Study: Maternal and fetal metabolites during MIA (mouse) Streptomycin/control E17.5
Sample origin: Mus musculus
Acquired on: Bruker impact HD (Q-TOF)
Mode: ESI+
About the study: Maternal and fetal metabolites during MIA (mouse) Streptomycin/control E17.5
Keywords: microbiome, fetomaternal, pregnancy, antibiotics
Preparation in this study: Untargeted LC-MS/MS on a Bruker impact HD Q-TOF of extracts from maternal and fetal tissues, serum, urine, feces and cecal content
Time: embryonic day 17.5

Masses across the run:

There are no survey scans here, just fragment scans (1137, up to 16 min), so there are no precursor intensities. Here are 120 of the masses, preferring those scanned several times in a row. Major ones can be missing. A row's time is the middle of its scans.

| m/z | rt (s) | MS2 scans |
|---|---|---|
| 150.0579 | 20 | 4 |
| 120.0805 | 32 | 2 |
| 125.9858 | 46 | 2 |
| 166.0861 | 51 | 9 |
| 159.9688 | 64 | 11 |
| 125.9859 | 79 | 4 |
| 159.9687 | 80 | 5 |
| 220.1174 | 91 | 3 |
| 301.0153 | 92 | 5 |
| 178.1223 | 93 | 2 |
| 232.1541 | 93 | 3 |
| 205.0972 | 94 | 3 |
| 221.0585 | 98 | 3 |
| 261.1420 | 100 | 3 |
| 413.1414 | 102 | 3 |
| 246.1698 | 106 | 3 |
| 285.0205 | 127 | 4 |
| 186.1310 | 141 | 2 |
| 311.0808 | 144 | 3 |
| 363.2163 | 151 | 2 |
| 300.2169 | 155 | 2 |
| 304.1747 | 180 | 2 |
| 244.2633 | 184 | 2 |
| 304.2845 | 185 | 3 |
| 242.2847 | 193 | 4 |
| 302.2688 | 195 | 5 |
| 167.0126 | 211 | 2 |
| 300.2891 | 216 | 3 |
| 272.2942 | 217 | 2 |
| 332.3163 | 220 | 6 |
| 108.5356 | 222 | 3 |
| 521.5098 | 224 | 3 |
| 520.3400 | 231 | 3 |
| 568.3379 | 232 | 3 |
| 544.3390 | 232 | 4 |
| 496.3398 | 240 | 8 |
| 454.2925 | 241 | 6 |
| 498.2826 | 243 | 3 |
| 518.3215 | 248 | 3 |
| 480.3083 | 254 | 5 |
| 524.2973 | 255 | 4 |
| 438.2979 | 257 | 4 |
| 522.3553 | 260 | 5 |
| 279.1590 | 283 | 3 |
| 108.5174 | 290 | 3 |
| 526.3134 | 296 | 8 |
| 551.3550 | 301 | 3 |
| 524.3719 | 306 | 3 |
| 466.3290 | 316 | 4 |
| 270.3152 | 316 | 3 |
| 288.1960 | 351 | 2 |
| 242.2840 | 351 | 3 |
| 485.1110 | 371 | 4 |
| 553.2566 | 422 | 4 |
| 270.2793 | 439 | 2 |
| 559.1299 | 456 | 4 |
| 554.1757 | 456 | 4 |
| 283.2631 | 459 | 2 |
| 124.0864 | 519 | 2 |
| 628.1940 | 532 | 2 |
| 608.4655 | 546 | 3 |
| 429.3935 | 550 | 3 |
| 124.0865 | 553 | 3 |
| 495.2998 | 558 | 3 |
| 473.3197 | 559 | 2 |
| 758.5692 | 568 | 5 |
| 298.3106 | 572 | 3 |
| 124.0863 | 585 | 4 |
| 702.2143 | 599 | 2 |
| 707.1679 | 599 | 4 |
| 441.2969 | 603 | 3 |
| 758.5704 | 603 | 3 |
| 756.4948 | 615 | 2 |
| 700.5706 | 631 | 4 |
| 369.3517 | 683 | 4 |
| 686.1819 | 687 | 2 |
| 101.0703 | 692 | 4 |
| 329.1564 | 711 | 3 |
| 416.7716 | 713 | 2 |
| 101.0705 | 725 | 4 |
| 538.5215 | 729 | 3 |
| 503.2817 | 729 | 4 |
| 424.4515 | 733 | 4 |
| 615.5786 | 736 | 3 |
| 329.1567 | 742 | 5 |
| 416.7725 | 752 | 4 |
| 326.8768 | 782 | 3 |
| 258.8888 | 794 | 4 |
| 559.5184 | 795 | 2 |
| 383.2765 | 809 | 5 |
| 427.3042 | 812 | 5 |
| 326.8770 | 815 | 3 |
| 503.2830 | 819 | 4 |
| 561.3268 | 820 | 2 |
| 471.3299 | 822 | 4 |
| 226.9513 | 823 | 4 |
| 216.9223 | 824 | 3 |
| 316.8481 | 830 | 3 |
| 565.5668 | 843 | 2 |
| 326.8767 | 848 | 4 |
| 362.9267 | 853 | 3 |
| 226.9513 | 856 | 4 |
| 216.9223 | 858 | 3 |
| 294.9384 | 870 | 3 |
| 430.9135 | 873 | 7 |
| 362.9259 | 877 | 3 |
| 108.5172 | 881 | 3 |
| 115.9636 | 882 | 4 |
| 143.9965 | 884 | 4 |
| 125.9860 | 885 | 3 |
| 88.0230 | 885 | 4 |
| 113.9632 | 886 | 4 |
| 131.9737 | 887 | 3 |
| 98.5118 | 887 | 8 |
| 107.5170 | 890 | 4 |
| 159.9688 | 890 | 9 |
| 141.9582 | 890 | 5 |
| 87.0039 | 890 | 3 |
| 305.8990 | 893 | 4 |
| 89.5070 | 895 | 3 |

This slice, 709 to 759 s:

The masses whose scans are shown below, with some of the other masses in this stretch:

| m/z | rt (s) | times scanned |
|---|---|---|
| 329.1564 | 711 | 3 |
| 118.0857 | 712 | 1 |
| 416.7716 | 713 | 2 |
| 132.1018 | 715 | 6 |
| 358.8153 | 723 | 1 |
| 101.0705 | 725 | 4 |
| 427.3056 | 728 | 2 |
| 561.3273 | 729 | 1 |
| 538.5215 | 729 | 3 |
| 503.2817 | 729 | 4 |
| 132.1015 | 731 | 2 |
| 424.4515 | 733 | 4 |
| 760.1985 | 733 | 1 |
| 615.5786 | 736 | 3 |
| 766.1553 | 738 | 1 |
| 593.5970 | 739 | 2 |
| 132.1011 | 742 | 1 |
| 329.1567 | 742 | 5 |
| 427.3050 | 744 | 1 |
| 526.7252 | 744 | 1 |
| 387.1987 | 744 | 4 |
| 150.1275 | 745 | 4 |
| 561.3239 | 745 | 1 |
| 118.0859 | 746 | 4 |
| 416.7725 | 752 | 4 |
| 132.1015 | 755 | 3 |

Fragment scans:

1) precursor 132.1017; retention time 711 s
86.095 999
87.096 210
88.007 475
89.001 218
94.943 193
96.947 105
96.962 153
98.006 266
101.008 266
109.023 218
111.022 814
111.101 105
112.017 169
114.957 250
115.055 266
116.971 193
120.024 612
Ion C6H14NO2+, likely [M+H]+ of C6H13NO2; structure open. Some main peaks are unassigned, so the spectrum may be mixed.

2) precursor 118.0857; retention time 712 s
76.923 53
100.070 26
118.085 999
Tentative composition C5H12NO2+. This scan alone may not settle the call.

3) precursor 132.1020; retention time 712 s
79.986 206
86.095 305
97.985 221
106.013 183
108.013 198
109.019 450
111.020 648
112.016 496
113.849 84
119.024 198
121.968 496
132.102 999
The ion is C6H14NO2+. This scan alone may not settle the call. Some main peaks are unassigned, so the spectrum may be mixed.

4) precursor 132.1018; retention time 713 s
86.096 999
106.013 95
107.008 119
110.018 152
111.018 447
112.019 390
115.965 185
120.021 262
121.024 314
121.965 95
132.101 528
Tentatively Leucine, CC(C)CC(N)C(=O)O or a related isomer (C6H13NO2, [M+H]+). Some main peaks are unassigned, so the spectrum may be mixed.

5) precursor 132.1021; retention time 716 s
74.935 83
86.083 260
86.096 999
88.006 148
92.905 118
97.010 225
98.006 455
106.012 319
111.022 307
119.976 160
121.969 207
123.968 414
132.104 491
Ion C6H14NO2+, likely [M+H]+ of C6H13NO2; structure open. Some main peaks are unassigned, so the spectrum may be mixed.

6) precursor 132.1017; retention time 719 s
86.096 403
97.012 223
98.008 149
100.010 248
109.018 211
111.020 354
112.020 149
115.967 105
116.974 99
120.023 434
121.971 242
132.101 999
The ion is C6H14NO2+. Some main peaks are unassigned, so the spectrum may be mixed.

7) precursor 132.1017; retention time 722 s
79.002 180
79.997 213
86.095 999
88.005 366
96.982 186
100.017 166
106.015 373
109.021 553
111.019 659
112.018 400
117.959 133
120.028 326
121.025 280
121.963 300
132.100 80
The ion is C6H14NO2+. Some main peaks are unassigned, so the spectrum may be mixed.

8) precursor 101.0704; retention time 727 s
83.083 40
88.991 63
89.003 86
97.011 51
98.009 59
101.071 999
Tentative composition C4H9N2O+.

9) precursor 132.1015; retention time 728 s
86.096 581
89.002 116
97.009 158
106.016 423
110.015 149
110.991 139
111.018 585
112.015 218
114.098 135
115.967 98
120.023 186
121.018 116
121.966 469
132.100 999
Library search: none. Formula: undetermined. Precursor loses CH2O2 to 86.096.

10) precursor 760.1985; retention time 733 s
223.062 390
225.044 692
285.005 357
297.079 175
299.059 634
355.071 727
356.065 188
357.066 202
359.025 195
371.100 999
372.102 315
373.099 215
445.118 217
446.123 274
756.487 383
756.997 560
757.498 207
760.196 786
Likely siloxane background ion. This scan alone may not settle the call.

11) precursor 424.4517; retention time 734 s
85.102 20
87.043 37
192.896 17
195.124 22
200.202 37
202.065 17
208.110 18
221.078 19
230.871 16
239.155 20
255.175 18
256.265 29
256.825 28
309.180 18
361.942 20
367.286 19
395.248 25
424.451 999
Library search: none. Formula: undetermined.

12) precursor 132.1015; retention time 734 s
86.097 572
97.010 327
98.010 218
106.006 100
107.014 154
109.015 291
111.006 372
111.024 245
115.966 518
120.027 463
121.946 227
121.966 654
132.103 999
The ion is C6H14NO2+. This scan alone may not settle the call. Some main peaks are unassigned, so the spectrum may be mixed.

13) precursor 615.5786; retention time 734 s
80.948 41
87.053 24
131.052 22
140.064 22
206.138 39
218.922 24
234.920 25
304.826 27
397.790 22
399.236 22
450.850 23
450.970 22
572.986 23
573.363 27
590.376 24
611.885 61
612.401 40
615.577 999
The ion is C38H76N2NaO2+. Another ion of the same compound would help confirm this.

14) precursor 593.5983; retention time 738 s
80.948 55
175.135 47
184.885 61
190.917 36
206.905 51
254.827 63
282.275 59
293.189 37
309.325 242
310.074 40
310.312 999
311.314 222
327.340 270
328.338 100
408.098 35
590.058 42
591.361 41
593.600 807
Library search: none. Candidate ion formulas, none certain: C38H77N2O2+, score 0.49.

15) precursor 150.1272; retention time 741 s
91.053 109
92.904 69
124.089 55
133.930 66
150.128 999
Tentative composition C10H16N+. This scan alone may not settle the call.

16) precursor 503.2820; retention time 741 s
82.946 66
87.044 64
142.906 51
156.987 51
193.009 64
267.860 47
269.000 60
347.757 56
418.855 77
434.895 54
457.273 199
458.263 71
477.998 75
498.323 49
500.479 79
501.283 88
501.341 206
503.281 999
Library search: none. Formula: undetermined. Precursor loses CH3NO to 458.263.

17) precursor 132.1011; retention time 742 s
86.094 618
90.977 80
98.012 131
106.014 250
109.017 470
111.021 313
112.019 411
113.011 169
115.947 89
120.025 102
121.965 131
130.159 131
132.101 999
The ion is C6H14NO2+. Some main peaks are unassigned, so the spectrum may be mixed.

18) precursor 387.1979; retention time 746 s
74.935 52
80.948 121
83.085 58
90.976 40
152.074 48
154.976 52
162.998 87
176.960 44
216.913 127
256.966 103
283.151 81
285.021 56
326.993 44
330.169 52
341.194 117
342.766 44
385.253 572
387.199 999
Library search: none. Formula: undetermined. Precursor loses CH2O2 to 341.194.

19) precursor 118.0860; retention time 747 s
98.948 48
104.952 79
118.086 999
Tentative composition C5H12NO2+. This scan alone may not settle the call.

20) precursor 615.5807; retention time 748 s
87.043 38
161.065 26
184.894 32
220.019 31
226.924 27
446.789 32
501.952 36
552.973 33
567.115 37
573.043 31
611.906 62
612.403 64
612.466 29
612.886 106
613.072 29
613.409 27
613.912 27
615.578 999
Tentative composition C38H76N2NaO2+. Another ion of the same compound would help confirm this.

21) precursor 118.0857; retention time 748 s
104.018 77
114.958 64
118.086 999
Tentative composition C5H12NO2+. This scan alone may not settle the call.

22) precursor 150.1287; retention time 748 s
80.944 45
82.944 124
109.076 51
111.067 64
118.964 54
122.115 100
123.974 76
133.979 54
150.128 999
The ion is C10H16N+. This scan alone may not settle the call.

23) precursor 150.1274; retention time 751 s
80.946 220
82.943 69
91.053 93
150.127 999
The ion is C10H16N+.

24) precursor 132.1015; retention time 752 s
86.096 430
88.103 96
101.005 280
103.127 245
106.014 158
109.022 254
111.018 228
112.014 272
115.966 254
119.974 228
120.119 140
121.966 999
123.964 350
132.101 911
The ion is C6H14NO2+. This scan alone may not settle the call. Some main peaks are unassigned, so the spectrum may be mixed.

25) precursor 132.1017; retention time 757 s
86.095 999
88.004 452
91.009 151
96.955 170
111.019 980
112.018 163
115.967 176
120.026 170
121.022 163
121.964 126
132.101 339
Tentative composition C6H14NO2+. This scan alone may not settle the call. Some main peaks are unassigned, so the spectrum may be mixed.

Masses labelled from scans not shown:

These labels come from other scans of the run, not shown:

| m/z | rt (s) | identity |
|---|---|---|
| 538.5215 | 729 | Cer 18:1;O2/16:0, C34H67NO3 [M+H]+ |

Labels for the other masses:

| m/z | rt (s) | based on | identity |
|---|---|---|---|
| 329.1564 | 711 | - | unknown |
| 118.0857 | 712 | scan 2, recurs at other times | tentatively C5H12NO2+ (perhaps background, or a peak's tail) |
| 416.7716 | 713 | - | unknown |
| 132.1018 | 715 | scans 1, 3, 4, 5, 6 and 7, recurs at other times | tentatively Leucine or an isomer, C6H13NO2 [M+H]+ (the spectrum may be mixed) (perhaps background, or a peak's tail) |
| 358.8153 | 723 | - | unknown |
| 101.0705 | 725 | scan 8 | tentatively C4H9N2O+ |
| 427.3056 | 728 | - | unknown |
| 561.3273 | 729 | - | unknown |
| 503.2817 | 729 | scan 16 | unknown |
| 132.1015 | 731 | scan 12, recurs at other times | probably C6H14NO2+ (the spectrum may be mixed) (perhaps background, or a peak's tail) |
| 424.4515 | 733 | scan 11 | unknown |
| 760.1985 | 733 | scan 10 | probably a siloxane background ion |
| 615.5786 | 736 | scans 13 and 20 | probably C38H76N2NaO2+ |
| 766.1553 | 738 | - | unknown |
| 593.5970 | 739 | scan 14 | unknown |
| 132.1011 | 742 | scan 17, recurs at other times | probably C6H14NO2+ (the spectrum may be mixed) (perhaps background, or a peak's tail) |
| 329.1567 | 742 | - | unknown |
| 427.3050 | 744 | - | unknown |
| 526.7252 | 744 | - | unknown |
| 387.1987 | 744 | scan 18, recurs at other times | unknown (perhaps background, or a peak's tail) |
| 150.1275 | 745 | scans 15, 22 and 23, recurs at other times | tentatively C10H16N+ (perhaps background, or a peak's tail) |
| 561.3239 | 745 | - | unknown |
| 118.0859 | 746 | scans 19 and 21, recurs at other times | tentatively C5H12NO2+ (perhaps background, or a peak's tail) |
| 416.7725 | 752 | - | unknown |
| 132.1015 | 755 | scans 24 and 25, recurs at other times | probably C6H14NO2+ (the spectrum may be mixed) (perhaps background, or a peak's tail) |